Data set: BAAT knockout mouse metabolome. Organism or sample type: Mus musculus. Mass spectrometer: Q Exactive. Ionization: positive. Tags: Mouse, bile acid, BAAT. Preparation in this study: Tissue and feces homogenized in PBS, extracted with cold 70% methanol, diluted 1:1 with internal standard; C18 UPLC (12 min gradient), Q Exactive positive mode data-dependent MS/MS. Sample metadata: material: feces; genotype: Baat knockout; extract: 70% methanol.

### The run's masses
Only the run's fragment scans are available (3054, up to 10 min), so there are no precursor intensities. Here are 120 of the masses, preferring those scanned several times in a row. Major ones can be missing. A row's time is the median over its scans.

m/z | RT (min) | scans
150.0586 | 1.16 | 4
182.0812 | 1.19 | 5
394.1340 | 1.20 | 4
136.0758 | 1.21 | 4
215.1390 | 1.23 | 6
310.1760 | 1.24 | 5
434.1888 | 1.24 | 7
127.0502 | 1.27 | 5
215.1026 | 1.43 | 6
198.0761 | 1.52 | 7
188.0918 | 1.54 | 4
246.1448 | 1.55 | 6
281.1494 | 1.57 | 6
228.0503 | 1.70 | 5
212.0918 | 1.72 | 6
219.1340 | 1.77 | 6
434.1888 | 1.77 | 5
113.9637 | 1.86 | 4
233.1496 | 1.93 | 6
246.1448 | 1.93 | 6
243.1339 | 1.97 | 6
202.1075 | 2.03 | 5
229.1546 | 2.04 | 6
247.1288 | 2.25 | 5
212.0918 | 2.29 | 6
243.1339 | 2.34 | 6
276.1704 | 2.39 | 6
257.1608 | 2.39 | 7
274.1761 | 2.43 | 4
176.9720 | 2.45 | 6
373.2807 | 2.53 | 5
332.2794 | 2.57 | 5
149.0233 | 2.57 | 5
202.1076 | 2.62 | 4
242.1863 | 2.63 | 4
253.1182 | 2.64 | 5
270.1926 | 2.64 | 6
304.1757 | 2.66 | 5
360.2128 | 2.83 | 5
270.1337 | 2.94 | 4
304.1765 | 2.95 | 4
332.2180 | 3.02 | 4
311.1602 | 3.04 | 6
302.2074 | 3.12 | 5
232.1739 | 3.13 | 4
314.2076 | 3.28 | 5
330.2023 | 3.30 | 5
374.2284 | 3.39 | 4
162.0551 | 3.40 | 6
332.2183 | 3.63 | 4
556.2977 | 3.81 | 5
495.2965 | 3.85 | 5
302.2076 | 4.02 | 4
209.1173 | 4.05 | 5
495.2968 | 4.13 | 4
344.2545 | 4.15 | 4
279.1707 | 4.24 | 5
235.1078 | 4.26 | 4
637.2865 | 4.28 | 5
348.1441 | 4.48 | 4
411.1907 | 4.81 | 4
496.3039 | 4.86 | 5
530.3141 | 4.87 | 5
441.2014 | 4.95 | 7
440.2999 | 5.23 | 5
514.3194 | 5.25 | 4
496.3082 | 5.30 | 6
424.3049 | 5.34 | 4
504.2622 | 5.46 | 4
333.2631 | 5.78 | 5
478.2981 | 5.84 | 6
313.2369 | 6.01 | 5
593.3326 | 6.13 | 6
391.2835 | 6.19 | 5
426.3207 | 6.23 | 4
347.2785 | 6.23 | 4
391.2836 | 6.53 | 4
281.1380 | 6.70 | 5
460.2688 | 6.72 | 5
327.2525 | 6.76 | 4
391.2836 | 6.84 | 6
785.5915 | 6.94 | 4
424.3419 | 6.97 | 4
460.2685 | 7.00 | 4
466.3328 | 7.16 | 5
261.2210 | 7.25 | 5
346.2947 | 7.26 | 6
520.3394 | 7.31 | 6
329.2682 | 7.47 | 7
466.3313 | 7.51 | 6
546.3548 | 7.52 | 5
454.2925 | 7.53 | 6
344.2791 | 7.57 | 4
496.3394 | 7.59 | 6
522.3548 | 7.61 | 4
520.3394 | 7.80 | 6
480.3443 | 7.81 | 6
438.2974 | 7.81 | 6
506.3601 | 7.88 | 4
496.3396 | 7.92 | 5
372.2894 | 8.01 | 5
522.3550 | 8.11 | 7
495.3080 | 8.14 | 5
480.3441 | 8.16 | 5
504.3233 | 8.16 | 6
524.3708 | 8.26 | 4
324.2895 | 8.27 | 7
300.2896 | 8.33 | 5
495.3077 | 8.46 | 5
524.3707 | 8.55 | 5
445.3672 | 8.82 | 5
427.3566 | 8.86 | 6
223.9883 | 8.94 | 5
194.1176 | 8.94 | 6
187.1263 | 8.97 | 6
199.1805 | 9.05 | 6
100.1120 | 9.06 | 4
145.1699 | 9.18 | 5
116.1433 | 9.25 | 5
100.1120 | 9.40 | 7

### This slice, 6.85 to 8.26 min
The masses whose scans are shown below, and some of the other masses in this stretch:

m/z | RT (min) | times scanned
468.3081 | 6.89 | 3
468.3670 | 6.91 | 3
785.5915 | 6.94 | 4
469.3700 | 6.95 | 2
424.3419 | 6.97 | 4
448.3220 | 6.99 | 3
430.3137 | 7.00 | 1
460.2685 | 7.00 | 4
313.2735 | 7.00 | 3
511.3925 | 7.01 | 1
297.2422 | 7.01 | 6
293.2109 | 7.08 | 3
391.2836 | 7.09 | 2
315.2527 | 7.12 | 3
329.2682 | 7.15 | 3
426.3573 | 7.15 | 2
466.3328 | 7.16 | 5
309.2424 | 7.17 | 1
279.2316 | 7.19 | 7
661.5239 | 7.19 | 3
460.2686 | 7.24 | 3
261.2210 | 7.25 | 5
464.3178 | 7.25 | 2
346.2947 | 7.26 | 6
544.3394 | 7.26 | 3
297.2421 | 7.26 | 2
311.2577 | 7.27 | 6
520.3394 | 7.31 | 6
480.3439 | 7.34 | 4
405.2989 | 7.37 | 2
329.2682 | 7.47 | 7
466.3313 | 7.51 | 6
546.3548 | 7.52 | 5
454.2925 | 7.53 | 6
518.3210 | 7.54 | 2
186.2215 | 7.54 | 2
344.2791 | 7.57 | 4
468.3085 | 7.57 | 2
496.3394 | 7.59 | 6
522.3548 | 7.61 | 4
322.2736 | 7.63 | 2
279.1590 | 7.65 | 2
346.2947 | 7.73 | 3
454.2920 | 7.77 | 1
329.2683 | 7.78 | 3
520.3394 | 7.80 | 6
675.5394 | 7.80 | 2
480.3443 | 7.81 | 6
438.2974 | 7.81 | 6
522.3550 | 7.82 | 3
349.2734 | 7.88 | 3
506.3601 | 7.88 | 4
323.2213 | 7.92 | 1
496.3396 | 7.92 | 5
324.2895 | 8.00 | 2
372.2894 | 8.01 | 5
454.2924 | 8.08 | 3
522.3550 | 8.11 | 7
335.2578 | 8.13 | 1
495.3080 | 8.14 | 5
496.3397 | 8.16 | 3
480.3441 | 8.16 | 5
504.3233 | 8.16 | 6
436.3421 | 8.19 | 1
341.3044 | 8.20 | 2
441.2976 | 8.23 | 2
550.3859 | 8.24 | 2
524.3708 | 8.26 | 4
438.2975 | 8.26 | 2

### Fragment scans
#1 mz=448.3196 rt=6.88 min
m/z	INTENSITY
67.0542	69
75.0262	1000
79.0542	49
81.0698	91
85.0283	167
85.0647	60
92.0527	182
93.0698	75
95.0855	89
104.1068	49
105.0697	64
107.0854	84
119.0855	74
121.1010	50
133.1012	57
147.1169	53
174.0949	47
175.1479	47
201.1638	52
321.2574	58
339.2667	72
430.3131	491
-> By mass alone: 147.1169 C11H15+, 133.1012 C10H13+, 121.1010 C9H13+, 119.0855 C9H11+, 107.0854 C8H11+, 105.0697 C8H9+, 95.0855 C7H11+, 93.0698 C7H9+, 85.0647 C5H9O+, 85.0283 C4H5O2+, 81.0698 C6H9+, 67.0542 C5H7+.

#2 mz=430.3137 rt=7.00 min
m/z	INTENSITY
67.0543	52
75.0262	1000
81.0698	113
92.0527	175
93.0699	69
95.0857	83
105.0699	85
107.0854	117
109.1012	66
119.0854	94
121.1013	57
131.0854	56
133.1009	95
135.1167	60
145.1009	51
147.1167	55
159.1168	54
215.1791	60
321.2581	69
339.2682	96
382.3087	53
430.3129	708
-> Best ion formula, uncertain: C27H44NOS+. Estimated probability 0.81.
Peaks: 430.3129 = precursor; 382.3087 = C26H40NO+ (CH4S lost); 339.2682 = C24H35O+ (C3H9NS lost); 321.2581 = C24H33+; 215.1791 = C16H23+; 159.1168 = C12H15+; 147.1167 = C11H15+; 145.1009 = C11H13+; 135.1167 = C10H15+; 133.1009 = C10H13+; 131.0854 = C10H11+; 121.1013 = C9H13+; 119.0854 = C9H11+; 109.1012 = C8H13+; 107.0854 = C8H11+; 105.0699 = C8H9+; 95.0857 = C7H11+; 93.0699 = C7H9+; 92.0527 = C3H10NS+; 81.0698 = C6H9+; 75.0262 = C3H7S+; 67.0543 = C5H7+

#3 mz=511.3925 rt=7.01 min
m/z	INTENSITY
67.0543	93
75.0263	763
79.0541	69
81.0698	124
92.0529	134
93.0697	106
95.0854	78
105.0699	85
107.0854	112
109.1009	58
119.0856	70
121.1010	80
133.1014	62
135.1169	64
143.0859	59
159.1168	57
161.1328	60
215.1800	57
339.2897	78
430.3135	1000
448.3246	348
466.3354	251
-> Best ion formula, uncertain: C29H55N2O3S+. Estimated probability 0.66. Class: Steroids and steroid derivatives.
Peaks: 466.3354 = C27H48NO3S+ (C2H7N lost); 448.3246 = C27H46NO2S+; 430.3135 = C27H44NOS+; 339.2897 = C21H39O3+ (C8H16N2S lost); 215.1800 = C16H23+; 161.1328 = C12H17+; 159.1168 = C12H15+; 143.0859 = C11H11+; 135.1169 = C10H15+; 133.1014 = C10H13+; 121.1010 = C9H13+; 119.0856 = C9H11+; 109.1009 = C8H13+; 107.0854 = C8H11+; 105.0699 = C8H9+; 95.0854 = C7H11+; 93.0697 = C7H9+; 92.0529 = C3H10NS+; 81.0698 = C6H9+; 79.0541 = C6H7+; 75.0263 = C3H7S+; 67.0543 = C5H7+

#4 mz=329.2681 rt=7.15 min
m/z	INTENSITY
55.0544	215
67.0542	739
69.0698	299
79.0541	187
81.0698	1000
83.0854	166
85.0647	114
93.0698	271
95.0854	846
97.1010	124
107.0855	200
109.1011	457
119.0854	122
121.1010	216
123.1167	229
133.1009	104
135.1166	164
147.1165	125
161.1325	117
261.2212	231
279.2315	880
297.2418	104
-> Composition C19H37O4+; not identified further. Estimated probability 1.00.
Peaks: 297.2418 = C18H33O3+ (CH4O lost); 279.2315 = C18H31O2+; 261.2212 = C18H29O+; 161.1325 = C12H17+; 147.1165 = C11H15+; 135.1166 = C10H15+; 133.1009 = C10H13+; 123.1167 = C9H15+; 121.1010 = C9H13+; 119.0854 = C9H11+; 109.1011 = C8H13+; 107.0855 = C8H11+; 97.1010 = C7H13+; 95.0854 = C7H11+; 93.0698 = C7H9+; 85.0647 = C5H9O+; 83.0854 = C6H11+; 81.0698 = C6H9+; 79.0541 = C6H7+; 69.0698 = C5H9+; 67.0542 = C5H7+; 55.0544 = C4H7+

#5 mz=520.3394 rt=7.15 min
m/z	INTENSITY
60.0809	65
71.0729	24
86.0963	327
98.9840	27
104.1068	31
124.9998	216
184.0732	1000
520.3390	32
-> [M+H]+ of LPC 18:2, C26H50NO7P (rule-based lipid annotation). The chain is known only by its carbons and double bonds.
Peaks: 520.3390 = precursor; 184.0732 = C5H15NO4P+; 124.9998 = C2H6O4P+; 86.0963 = C5H12N+; 60.0809 = C3H10N+

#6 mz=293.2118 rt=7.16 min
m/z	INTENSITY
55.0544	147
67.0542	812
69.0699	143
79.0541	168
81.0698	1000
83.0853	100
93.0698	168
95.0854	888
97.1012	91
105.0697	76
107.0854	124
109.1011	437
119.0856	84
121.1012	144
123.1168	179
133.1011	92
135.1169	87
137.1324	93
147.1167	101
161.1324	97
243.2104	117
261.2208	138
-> Composition C18H29O3+; not identified further. Estimated probability 1.00. Class: Fatty Acyls.
Peaks: 161.1324 = C12H17+ (C6H12O3 lost); 147.1167 = C11H15+ (C7H14O3 lost); 137.1324 = C10H17+ (C8H12O3 lost); 135.1169 = C10H15+ (C8H14O3 lost); 133.1011 = C10H13+ (C8H16O3 lost); 123.1168 = C9H15+ (C9H14O3 lost); 121.1012 = C9H13+ (C9H16O3 lost); 119.0856 = C9H11+ (C9H18O3 lost); 109.1011 = C8H13+ (C10H16O3 lost); 107.0854 = C8H11+ (C10H18O3 lost); 105.0697 = C8H9+ (C10H20O3 lost); 97.1012 = C7H13+ (C11H16O3 lost); 95.0854 = C7H11+ (C11H18O3 lost); 93.0698 = C7H9+; 83.0853 = C6H11+; 81.0698 = C6H9+; 79.0541 = C6H7+; 69.0699 = C5H9+; 67.0542 = C5H7+; 55.0544 = C4H7+

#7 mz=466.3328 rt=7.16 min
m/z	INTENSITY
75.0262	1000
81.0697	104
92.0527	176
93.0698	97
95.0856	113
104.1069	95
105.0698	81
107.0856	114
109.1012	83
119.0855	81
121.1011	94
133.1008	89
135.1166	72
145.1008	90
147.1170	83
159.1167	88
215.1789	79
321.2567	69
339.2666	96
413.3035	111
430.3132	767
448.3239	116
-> C27H48NO3S+; most likely C27H47NO3S as [M+H]+. No structure assigned. Estimated probability 0.85. Class: Steroids and steroid derivatives.
Possible structures for C27H47NO3S [M+H]+ (probability): CSCCNC(=O)CCC(C)C1CCC2C3CCC4CC(O)CCC4(C)C3CC(O)C12C (16%); CSCCNC(=O)CCC(C)C1CCC2C3C(O)CC4CC(O)CCC4(C)C3CCC12C (11%); CSCCNC(=O)CCC(C)C1CCC2C3CC(O)C4CC(O)CCC4(C)C3CCC12C (in silico) (3%); none of these (70%)
Peaks: 448.3239 = C27H46NO2S+ (H2O lost); 430.3132 = C27H44NOS+ (2 H2O lost); 339.2666 = C24H35O+; 321.2567 = C24H33+; 215.1789 = C16H23+; 159.1167 = C12H15+; 147.1170 = C11H15+; 145.1008 = C11H13+; 135.1166 = C10H15+; 133.1008 = C10H13+; 121.1011 = C9H13+; 119.0855 = C9H11+; 109.1012 = C8H13+; 107.0856 = C8H11+; 105.0698 = C8H9+; 104.1069 = C5H14NO+; 95.0856 = C7H11+; 93.0698 = C7H9+; 92.0527 = C3H10NS+; 81.0697 = C6H9+; 75.0262 = C3H7S+

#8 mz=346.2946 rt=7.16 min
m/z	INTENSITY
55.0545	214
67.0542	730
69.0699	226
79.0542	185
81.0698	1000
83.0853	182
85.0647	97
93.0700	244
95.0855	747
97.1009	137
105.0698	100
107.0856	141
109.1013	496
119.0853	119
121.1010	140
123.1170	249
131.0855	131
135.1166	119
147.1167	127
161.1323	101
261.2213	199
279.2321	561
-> C19H40NO4+; most likely C19H36O4 as [M+NH4]+. No structure assigned. Estimated probability 0.94.
Peaks: 279.2321 = C18H31O2+; 261.2213 = C18H29O+; 161.1323 = C12H17+; 147.1167 = C11H15+; 135.1166 = C10H15+; 131.0855 = C10H11+; 123.1170 = C9H15+; 121.1010 = C9H13+; 119.0853 = C9H11+; 109.1013 = C8H13+; 107.0856 = C8H11+; 105.0698 = C8H9+; 97.1009 = C7H13+; 95.0855 = C7H11+; 93.0700 = C7H9+; 85.0647 = C5H9O+; 83.0853 = C6H11+; 81.0698 = C6H9+; 79.0542 = C6H7+; 69.0699 = C5H9+; 67.0542 = C5H7+; 55.0545 = C4H7+

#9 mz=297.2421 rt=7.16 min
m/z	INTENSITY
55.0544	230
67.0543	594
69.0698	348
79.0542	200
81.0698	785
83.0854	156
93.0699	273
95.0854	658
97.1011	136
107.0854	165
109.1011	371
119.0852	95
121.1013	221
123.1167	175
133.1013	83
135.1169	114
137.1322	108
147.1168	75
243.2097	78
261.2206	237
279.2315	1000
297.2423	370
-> Composition C18H33O3+; not identified further. Estimated probability 1.00.
Peaks: 297.2423 = precursor; 279.2315 = C18H31O2+ (H2O lost); 261.2206 = C18H29O+ (2 H2O lost); 243.2097 = C18H27+ (3 H2O lost); 147.1168 = C11H15+; 137.1322 = C10H17+ (C8H16O3 lost); 135.1169 = C10H15+ (C8H18O3 lost); 133.1013 = C10H13+; 123.1167 = C9H15+ (C9H18O3 lost); 121.1013 = C9H13+ (C9H20O3 lost); 119.0852 = C9H11+; 109.1011 = C8H13+ (C10H20O3 lost); 107.0854 = C8H11+ (C10H22O3 lost); 97.1011 = C7H13+; 95.0854 = C7H11+; 93.0699 = C7H9+; 83.0854 = C6H11+; 81.0698 = C6H9+; 79.0542 = C6H7+; 69.0698 = C5H9+; 67.0543 = C5H7+; 55.0544 = C4H7+

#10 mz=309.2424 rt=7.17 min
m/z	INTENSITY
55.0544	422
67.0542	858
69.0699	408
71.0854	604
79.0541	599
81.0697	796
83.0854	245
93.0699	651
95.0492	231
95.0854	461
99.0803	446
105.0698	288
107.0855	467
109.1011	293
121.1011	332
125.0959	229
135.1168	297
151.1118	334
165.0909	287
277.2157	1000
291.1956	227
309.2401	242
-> Composition C19H33O3+; not identified further. Estimated probability 1.00. Class: Fatty Acyls.
Peaks: 309.2401 = precursor; 277.2157 = C18H29O2+ (CH4O lost); 165.0909 = C10H13O2+ (C9H20O lost); 151.1118 = C10H15O+ (C9H18O2 lost); 135.1168 = C10H15+ (C9H18O3 lost); 125.0959 = C8H13O+ (C11H20O2 lost); 121.1011 = C9H13+ (C10H20O3 lost); 109.1011 = C8H13+; 107.0855 = C8H11+; 105.0698 = C8H9+; 99.0803 = C6H11O+; 95.0854 = C7H11+; 95.0492 = C6H7O+; 93.0699 = C7H9+; 83.0854 = C6H11+; 81.0697 = C6H9+; 79.0541 = C6H7+; 71.0854 = C5H11+; 69.0699 = C5H9+; 67.0542 = C5H7+; 55.0544 = C4H7+

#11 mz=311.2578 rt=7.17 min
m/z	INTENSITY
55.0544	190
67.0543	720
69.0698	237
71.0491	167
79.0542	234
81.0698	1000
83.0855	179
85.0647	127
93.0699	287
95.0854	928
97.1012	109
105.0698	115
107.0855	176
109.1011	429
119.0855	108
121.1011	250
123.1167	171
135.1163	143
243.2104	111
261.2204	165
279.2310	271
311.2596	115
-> Composition C19H35O3+; not identified further. Estimated probability 1.00. Class: Fatty Acyls.
Peaks: 311.2596 = precursor; 279.2310 = C18H31O2+ (CH4O lost); 261.2204 = C18H29O+; 243.2104 = C18H27+; 135.1163 = C10H15+ (C9H20O3 lost); 123.1167 = C9H15+ (C10H20O3 lost); 121.1011 = C9H13+ (C10H22O3 lost); 119.0855 = C9H11+; 109.1011 = C8H13+; 107.0855 = C8H11+; 105.0698 = C8H9+; 97.1012 = C7H13+; 95.0854 = C7H11+; 93.0699 = C7H9+; 85.0647 = C5H9O+; 83.0855 = C6H11+; 81.0698 = C6H9+; 79.0542 = C6H7+; 71.0491 = C4H7O+; 69.0698 = C5H9+; 67.0543 = C5H7+; 55.0544 = C4H7+

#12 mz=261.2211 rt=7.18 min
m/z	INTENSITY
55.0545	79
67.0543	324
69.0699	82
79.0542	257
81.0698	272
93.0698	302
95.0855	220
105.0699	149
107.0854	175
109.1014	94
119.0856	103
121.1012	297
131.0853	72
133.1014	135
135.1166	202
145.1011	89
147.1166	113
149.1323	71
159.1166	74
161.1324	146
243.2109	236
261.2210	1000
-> Composition C18H29O+; not identified further. Estimated probability 1.00.
Peaks: 261.2210 = precursor; 243.2109 = C18H27+ (H2O lost); 161.1324 = C12H17+ (C6H12O lost); 159.1166 = C12H15+ (C6H14O lost); 149.1323 = C11H17+ (C7H12O lost); 147.1166 = C11H15+ (C7H14O lost); 145.1011 = C11H13+ (C7H16O lost); 135.1166 = C10H15+ (C8H14O lost); 133.1014 = C10H13+ (C8H16O lost); 131.0853 = C10H11+ (C8H18O lost); 121.1012 = C9H13+ (C9H16O lost); 119.0856 = C9H11+ (C9H18O lost); 109.1014 = C8H13+ (C10H16O lost); 107.0854 = C8H11+ (C10H18O lost); 105.0699 = C8H9+ (C10H20O lost); 95.0855 = C7H11+ (C11H18O lost); 93.0698 = C7H9+ (C11H20O lost); 81.0698 = C6H9+ (C12H20O lost); 79.0542 = C6H7+ (C12H22O lost); 69.0699 = C5H9+ (C13H20O lost); 67.0543 = C5H7+ (C13H22O lost); 55.0545 = C4H7+

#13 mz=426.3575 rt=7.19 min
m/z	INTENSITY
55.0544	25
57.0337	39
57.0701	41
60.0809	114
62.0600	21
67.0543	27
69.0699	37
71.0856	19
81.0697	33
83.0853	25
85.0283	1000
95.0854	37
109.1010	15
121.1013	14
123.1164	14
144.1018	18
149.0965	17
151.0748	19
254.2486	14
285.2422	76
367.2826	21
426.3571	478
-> Composition C25H48NO4+; not identified further. Estimated probability 1.00. Class: Fatty Acyls.
Peaks: 426.3571 = precursor; 285.2422 = C17H33O3+ (C8H15NO lost); 85.0283 = C4H5O2+; 60.0809 = C3H10N+; 57.0701 = C4H9+

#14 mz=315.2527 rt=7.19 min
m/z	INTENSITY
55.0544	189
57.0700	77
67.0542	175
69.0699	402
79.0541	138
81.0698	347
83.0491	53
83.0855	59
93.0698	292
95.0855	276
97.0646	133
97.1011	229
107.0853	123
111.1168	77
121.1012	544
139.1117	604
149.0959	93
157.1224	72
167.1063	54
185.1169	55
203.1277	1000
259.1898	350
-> C18H34O4, seen as [M+H]+. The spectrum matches Dibutyl sebacate, CCCCOC(=O)CCCCCCCCC(=O)OCCCC (MSI level 2). Isomers are not excluded. Compound class: Lipids and lipid-like molecules / Fatty Acyls.
Peaks: 259.1898 = C14H27O4+ (piece *OC(=O)CCCCCCCCC(=O)OCCCC); 203.1277 = C10H19O4+ (C8H16 lost); 185.1169 = C10H17O3+ (C8H18O lost); 167.1063 = C10H15O2+; 157.1224 = C9H17O2+ (piece *CCCCC(=O)OCCCC); 149.0959 = C10H13O+; 139.1117 = C9H15O+ (C9H20O3 lost); 121.1012 = C9H13+; 111.1168 = C8H15+; 107.0853 = C8H11+; 97.1011 = C7H13+; 97.0646 = C6H9O+; 95.0855 = C7H11+; 93.0698 = C7H9+; 83.0855 = C6H11+; 83.0491 = C5H7O+; 81.0698 = C6H9+; 79.0541 = C6H7+; 69.0699 = C5H9+; 67.0542 = C5H7+; 57.0700 = C4H9+ (piece *CCCC); 55.0544 = C4H7+

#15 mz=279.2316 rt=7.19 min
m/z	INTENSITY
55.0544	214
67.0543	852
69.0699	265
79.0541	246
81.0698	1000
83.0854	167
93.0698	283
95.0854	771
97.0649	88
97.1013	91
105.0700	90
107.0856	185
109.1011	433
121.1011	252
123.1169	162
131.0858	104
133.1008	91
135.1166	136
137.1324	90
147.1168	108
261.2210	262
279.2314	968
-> Composition C18H31O2+; not identified further. Estimated probability 1.00. Class: Fatty Acyls.
Peaks: 279.2314 = precursor; 261.2210 = C18H29O+ (H2O lost); 147.1168 = C11H15+ (C7H16O2 lost); 137.1324 = C10H17+ (C8H14O2 lost); 135.1166 = C10H15+ (C8H16O2 lost); 133.1008 = C10H13+ (C8H18O2 lost); 131.0858 = C10H11+; 123.1169 = C9H15+ (C9H16O2 lost); 121.1011 = C9H13+ (C9H18O2 lost); 109.1011 = C8H13+ (C10H18O2 lost); 107.0856 = C8H11+ (C10H20O2 lost); 105.0700 = C8H9+ (C10H22O2 lost); 97.1013 = C7H13+ (C11H18O2 lost); 97.0649 = C6H9O+ (C12H22O lost); 95.0854 = C7H11+ (C11H20O2 lost); 93.0698 = C7H9+ (C11H22O2 lost); 83.0854 = C6H11+ (C12H20O2 lost); 81.0698 = C6H9+ (C12H22O2 lost); 79.0541 = C6H7+; 69.0699 = C5H9+; 67.0543 = C5H7+; 55.0544 = C4H7+

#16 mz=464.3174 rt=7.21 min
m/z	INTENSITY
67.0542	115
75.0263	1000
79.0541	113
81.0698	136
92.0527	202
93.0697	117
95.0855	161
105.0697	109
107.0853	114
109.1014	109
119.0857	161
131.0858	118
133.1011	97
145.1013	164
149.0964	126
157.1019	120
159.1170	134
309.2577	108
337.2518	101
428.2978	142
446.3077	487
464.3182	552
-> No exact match. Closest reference: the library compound, CSCCNC1CCC2(C)C(C1)CC(O)C1C2CC(O)C2(C)C(C(C)CCC(=O)O)CCC12 ([M+H]+ 482.3299), shifted by -18.0106 (-H2O). That gives C27H46NO3S+. The link is tentative.
Peaks: 464.3182 = precursor; 446.3077 = C27H44NO2S+ (H2O lost); 428.2978 = C27H42NOS+ (2 H2O lost); 337.2518 = C24H33O+; 159.1170 = C12H15+; 157.1019 = C12H13+; 145.1013 = C11H13+; 133.1011 = C10H13+; 131.0858 = C10H11+; 119.0857 = C9H11+; 109.1014 = C8H13+; 107.0853 = C8H11+; 105.0697 = C8H9+; 95.0855 = C7H11+; 93.0697 = C7H9+; 92.0527 = C3H10NS+; 81.0698 = C6H9+; 75.0263 = C3H7S+; 67.0542 = C5H7+

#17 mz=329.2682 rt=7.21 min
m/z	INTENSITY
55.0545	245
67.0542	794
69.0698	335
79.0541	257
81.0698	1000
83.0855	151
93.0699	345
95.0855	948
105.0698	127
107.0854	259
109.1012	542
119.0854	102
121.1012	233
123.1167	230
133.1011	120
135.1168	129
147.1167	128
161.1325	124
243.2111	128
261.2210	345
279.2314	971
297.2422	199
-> Composition C19H37O4+; not identified further. Estimated probability 1.00.
Peaks: 297.2422 = C18H33O3+ (CH4O lost); 279.2314 = C18H31O2+; 261.2210 = C18H29O+; 243.2111 = C18H27+; 161.1325 = C12H17+; 147.1167 = C11H15+; 135.1168 = C10H15+; 133.1011 = C10H13+; 123.1167 = C9H15+; 121.1012 = C9H13+; 119.0854 = C9H11+; 109.1012 = C8H13+; 107.0854 = C8H11+; 105.0698 = C8H9+; 95.0855 = C7H11+; 93.0699 = C7H9+; 83.0855 = C6H11+; 81.0698 = C6H9+; 79.0541 = C6H7+; 69.0698 = C5H9+; 67.0542 = C5H7+; 55.0545 = C4H7+

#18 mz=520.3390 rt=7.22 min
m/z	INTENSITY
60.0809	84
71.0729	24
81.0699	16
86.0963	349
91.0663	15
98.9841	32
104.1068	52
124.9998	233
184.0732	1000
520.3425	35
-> [M+H]+ of LPC 18:2, C26H50NO7P (rule-based lipid annotation). The chain is known only by its carbons and double bonds.
Peaks: 520.3425 = precursor; 184.0732 = C5H15NO4P+; 124.9998 = C2H6O4P+; 104.1068 = C5H14NO+; 86.0963 = C5H12N+; 60.0809 = C3H10N+

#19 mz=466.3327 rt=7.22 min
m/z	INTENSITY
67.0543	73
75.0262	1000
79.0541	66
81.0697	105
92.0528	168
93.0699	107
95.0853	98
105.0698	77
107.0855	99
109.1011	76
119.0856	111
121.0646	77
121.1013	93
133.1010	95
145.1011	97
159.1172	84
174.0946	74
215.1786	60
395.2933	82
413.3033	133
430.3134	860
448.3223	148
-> C27H48NO3S+; most likely C27H47NO3S as [M+H]+. No structure assigned. Estimated probability 0.85. Class: Steroids and steroid derivatives.
Possible structures for C27H47NO3S [M+H]+ (probability): CSCCNC(=O)CCC(C)C1CCC2C3CCC4CC(O)CCC4(C)C3CC(O)C12C (16%); CSCCNC(=O)CCC(C)C1CCC2C3C(O)CC4CC(O)CCC4(C)C3CCC12C (11%); CSCCNC(=O)CCC(C)C1CCC2C3CC(O)C4CC(O)CCC4(C)C3CCC12C (in silico) (3%); none of these (70%)
Peaks: 448.3223 = C27H46NO2S+ (H2O lost); 430.3134 = C27H44NOS+ (2 H2O lost); 215.1786 = C16H23+; 174.0946 = C8H16NOS+; 159.1172 = C12H15+; 145.1011 = C11H13+; 133.1010 = C10H13+; 121.1013 = C9H13+; 121.0646 = C8H9O+; 119.0856 = C9H11+; 109.1011 = C8H13+; 107.0855 = C8H11+; 105.0698 = C8H9+; 95.0853 = C7H11+; 93.0699 = C7H9+; 92.0528 = C3H10NS+; 81.0697 = C6H9+; 79.0541 = C6H7+; 75.0262 = C3H7S+; 67.0543 = C5H7+

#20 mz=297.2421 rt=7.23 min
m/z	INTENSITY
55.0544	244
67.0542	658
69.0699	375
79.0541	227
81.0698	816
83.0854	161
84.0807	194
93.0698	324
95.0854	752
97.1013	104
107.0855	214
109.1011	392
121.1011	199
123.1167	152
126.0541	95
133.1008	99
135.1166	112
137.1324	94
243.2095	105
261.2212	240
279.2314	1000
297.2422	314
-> Lipid FA 18:2;O (C18H32O3, [M+H]+), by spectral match. The places of the oxygens and of any double bond are not determined. Class: fatty acid.
Peaks: 297.2422 = precursor; 279.2314 = C18H31O2+ (H2O lost); 261.2212 = C18H29O+ (2 H2O lost); 137.1324 = C10H17+ (C8H16O3 lost); 135.1166 = C10H15+ (C8H18O3 lost); 133.1008 = C10H13+; 123.1167 = C9H15+ (C9H18O3 lost); 121.1011 = C9H13+ (C9H20O3 lost); 109.1011 = C8H13+ (C10H20O3 lost); 107.0855 = C8H11+ (C10H22O3 lost); 97.1013 = C7H13+; 95.0854 = C7H11+; 93.0698 = C7H9+; 83.0854 = C6H11+; 81.0698 = C6H9+; 79.0541 = C6H7+; 69.0699 = C5H9+; 67.0542 = C5H7+; 55.0544 = C4H7+

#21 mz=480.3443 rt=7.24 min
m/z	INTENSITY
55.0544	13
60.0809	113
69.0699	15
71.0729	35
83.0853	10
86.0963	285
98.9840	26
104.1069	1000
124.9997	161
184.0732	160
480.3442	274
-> Composition C24H51NO6P+; not identified further. Estimated probability 1.00. Class: Glycerophospholipids.
Peaks: 480.3442 = precursor; 184.0732 = C5H15NO4P+; 124.9997 = C2H6O4P+; 104.1069 = C5H14NO+; 86.0963 = C5H12N+; 60.0809 = C3H10N+

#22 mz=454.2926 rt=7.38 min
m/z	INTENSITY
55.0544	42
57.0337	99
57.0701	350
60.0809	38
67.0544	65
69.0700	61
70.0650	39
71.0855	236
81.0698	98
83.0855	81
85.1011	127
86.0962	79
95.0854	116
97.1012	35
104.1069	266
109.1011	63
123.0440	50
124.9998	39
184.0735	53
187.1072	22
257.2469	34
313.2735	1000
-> Composition C21H45NO7P+; not identified further. Estimated probability 1.00. Class: Glycerophospholipids.
Peaks: 313.2735 = C19H37O3+ (C2H8NO4P lost); 184.0735 = C5H15NO4P+; 123.0440 = C7H7O2+; 109.1011 = C8H13+; 104.1069 = C5H14NO+; 95.0854 = C7H11+; 86.0962 = C5H12N+; 85.1011 = C6H13+; 83.0855 = C6H11+; 81.0698 = C6H9+; 71.0855 = C5H11+; 69.0700 = C5H9+; 67.0544 = C5H7+; 57.0701 = C4H9+; 57.0337 = C3H5O+; 55.0544 = C4H7+

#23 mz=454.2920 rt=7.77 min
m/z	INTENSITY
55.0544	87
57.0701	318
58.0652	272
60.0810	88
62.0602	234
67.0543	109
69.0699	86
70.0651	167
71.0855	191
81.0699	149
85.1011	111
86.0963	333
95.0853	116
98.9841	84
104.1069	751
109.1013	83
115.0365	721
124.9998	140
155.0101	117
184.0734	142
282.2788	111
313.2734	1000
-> Composition C21H45NO7P+; not identified further. Estimated probability 1.00. Class: Glycerophospholipids.
Peaks: 313.2734 = C19H37O3+ (C2H8NO4P lost); 282.2788 = C18H36NO+ (C3H9O6P lost); 184.0734 = C5H15NO4P+; 155.0101 = C3H8O5P+; 124.9998 = C2H6O4P+; 109.1013 = C8H13+; 104.1069 = C5H14NO+; 98.9841 = H4O4P+; 95.0853 = C7H11+; 86.0963 = C5H12N+; 85.1011 = C6H13+; 81.0699 = C6H9+; 71.0855 = C5H11+; 70.0651 = C4H8N+; 69.0699 = C5H9+; 67.0543 = C5H7+; 62.0602 = C2H8NO+; 60.0810 = C3H10N+; 58.0652 = C3H8N+; 57.0701 = C4H9+; 55.0544 = C4H7+

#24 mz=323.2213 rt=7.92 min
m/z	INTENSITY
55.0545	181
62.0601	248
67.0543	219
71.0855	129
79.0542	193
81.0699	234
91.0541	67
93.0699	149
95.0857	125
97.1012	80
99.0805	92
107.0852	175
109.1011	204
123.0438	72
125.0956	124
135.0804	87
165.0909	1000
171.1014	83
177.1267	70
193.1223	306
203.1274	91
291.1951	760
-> Composition C19H31O4+; not identified further. Estimated probability 0.98. Class: Fatty Acyls.
Peaks: 291.1951 = C18H27O3+ (CH4O lost); 203.1274 = C10H19O4+ (C9H12 lost); 193.1223 = C12H17O2+ (C7H14O2 lost); 177.1267 = C12H17O+ (C7H14O3 lost); 171.1014 = C9H15O3+ (C10H16O lost); 165.0909 = C10H13O2+ (C9H18O2 lost); 135.0804 = C9H11O+ (C10H20O3 lost); 125.0956 = C8H13O+ (C11H18O3 lost); 123.0438 = C7H7O2+; 109.1011 = C8H13+; 107.0852 = C8H11+; 99.0805 = C6H11O+; 97.1012 = C7H13+; 95.0857 = C7H11+; 93.0699 = C7H9+; 91.0541 = C7H7+; 81.0699 = C6H9+; 79.0542 = C6H7+; 71.0855 = C5H11+; 67.0543 = C5H7+; 55.0545 = C4H7+

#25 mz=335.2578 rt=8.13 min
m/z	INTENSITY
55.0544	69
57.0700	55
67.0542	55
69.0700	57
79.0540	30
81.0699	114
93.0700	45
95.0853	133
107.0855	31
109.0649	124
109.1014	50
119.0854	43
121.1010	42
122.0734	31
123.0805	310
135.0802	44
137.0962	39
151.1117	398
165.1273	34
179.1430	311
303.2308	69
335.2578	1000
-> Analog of FA 18:4 ethyl ester; mass difference +30.0106, +CH2O. That gives C21H34O3 ([M+H]+). Treat the relationship as a lead only.
Peaks: 335.2578 = precursor; 179.1430 = C12H19O+ (C9H16O2 lost); 165.1273 = C11H17O+ (C10H18O2 lost); 151.1117 = C10H15O+ (C11H20O2 lost); 137.0962 = C9H13O+ (C12H22O2 lost); 135.0802 = C9H11O+; 123.0805 = C8H11O+; 121.1010 = C9H13+; 119.0854 = C9H11+; 109.1014 = C8H13+; 109.0649 = C7H9O+; 107.0855 = C8H11+; 95.0853 = C7H11+; 93.0700 = C7H9+; 81.0699 = C6H9+; 79.0540 = C6H7+; 69.0700 = C5H9+; 67.0542 = C5H7+; 57.0700 = C4H9+; 55.0544 = C4H7+

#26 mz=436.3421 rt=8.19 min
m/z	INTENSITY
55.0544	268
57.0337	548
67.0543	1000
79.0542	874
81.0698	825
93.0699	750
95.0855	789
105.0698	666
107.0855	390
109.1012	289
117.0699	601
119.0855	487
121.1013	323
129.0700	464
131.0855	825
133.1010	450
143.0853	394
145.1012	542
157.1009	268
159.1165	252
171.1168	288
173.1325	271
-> Composition C26H46NO4+; not identified further. Estimated probability 0.99.
Peaks: 173.1325 = C13H17+; 171.1168 = C13H15+; 159.1165 = C12H15+; 157.1009 = C12H13+; 145.1012 = C11H13+; 143.0853 = C11H11+; 133.1010 = C10H13+; 131.0855 = C10H11+; 129.0700 = C10H9+; 121.1013 = C9H13+; 119.0855 = C9H11+; 117.0699 = C9H9+; 109.1012 = C8H13+; 107.0855 = C8H11+; 105.0698 = C8H9+; 95.0855 = C7H11+; 93.0699 = C7H9+; 81.0698 = C6H9+; 79.0542 = C6H7+; 67.0543 = C5H7+; 57.0337 = C3H5O+; 55.0544 = C4H7+

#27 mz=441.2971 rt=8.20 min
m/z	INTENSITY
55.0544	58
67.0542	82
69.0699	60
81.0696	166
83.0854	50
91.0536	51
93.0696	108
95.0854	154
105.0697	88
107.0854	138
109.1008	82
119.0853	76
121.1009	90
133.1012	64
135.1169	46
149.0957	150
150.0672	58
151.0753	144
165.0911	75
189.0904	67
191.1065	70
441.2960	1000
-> A weak lead: MG 23:5, C26H42O4, [M+Na]+. Another ion of the same compound would help confirm this. Estimated probability 0.59.
Peaks: 441.2960 = precursor; 191.1065 = C12H15O2+; 189.0904 = C12H13O2+; 165.0911 = C10H13O2+; 151.0753 = C9H11O2+; 150.0672 = C9H10O2+•; 149.0957 = C10H13O+; 135.1169 = C10H15+; 133.1012 = C10H13+; 121.1009 = C9H13+; 119.0853 = C9H11+; 109.1008 = C8H13+; 107.0854 = C8H11+; 105.0697 = C8H9+; 95.0854 = C7H11+; 93.0696 = C7H9+; 91.0536 = C7H7+; 83.0854 = C6H11+; 81.0696 = C6H9+; 69.0699 = C5H9+; 67.0542 = C5H7+; 55.0544 = C4H7+

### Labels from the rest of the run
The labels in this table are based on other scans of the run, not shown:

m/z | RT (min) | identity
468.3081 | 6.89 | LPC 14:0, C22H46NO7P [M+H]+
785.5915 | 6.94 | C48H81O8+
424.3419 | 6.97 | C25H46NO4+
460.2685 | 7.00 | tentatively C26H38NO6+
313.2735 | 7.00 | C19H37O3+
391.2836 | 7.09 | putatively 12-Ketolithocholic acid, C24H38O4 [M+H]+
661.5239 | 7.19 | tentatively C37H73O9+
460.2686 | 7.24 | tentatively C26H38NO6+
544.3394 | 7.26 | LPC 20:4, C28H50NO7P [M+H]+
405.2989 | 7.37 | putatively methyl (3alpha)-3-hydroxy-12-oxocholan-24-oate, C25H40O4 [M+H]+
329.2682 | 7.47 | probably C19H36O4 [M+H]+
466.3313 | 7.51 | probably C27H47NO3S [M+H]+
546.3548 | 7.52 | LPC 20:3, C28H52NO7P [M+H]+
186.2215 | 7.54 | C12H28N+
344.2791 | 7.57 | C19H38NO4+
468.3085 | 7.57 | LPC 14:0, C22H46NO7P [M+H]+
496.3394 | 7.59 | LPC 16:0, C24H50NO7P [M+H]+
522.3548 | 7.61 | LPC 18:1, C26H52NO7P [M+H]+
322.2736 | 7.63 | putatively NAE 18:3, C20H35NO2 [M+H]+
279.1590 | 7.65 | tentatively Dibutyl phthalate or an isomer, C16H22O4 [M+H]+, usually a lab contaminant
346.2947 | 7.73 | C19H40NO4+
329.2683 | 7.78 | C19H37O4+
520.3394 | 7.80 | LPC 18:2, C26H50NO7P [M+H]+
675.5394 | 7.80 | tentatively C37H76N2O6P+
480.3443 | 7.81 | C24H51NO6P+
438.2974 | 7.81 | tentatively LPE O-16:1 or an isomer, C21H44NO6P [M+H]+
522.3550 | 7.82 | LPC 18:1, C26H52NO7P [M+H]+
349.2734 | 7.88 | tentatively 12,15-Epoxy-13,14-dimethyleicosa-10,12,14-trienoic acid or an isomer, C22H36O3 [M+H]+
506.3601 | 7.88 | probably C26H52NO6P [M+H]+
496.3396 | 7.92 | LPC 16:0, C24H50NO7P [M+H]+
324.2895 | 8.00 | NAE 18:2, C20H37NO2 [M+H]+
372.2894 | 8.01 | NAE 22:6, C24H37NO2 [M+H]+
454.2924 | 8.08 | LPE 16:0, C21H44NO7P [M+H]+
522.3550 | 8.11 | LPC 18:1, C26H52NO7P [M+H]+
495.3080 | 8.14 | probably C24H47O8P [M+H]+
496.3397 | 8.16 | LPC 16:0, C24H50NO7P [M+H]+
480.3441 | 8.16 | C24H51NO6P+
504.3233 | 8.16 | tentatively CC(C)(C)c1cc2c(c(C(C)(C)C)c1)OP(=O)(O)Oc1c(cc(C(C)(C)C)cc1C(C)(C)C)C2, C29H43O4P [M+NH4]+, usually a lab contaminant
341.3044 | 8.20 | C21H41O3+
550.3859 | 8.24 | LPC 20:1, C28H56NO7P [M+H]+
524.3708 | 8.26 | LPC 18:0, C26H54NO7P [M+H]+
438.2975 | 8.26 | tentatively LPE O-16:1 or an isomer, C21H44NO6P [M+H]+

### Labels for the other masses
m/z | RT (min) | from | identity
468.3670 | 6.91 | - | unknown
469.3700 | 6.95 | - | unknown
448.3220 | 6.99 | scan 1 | unknown
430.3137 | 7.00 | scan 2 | tentatively C27H44NOS+
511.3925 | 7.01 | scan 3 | tentatively C29H55N2O3S+
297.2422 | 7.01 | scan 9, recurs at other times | C18H33O3+ (perhaps background, or a peak's tail)
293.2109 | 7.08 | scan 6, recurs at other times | C18H29O3+ (perhaps background, or a peak's tail)
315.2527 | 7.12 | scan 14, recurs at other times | putatively Dibutyl sebacate, C18H34O4 [M+H]+, usually a lab contaminant (perhaps background, or a peak's tail)
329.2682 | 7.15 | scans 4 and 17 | C19H37O4+
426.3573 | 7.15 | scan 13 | C25H48NO4+
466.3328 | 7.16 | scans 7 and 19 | probably C27H47NO3S [M+H]+
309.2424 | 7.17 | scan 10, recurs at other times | C19H33O3+ (perhaps background, or a peak's tail)
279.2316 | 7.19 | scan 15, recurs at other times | C18H31O2+ (perhaps background, or a peak's tail)
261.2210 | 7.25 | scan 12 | C18H29O+
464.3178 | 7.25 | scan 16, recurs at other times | C27H46NO3S+ (perhaps background, or a peak's tail)
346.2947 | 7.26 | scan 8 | probably C19H36O4 [M+NH4]+
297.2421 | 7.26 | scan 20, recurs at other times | putatively FA 18:2;O, C18H32O3 [M+H]+ (perhaps background, or a peak's tail)
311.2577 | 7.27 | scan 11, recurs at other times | C19H35O3+ (perhaps background, or a peak's tail)
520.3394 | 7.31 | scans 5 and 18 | LPC 18:2, C26H50NO7P [M+H]+
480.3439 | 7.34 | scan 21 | C24H51NO6P+
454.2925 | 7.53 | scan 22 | C21H45NO7P+
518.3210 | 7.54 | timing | probably [M+Na]+ of the molecule that gives 496.3394 (LPC 16:0)
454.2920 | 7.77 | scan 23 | C21H45NO7P+
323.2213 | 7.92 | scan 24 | C19H31O4+
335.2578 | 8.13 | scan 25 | probably C21H34O3 [M+H]+
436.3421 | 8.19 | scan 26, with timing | probably [M+NH4]+ of the molecule that gives 441.2976 (tentatively MG 23:5)
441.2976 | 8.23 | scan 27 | tentatively MG 23:5, C26H42O4 [M+Na]+

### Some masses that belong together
- At 7.59 min, 2 masses probably come from one molecule, LPC 16:0 (C24H50NO7P): 496.3394 [M+H]+ and 518.3210 [M+Na]+.
- At 8.23 min, 2 masses probably come from one molecule, tentatively MG 23:5 (C26H42O4): 441.2976 [M+Na]+ and 436.3421 [M+NH4]+.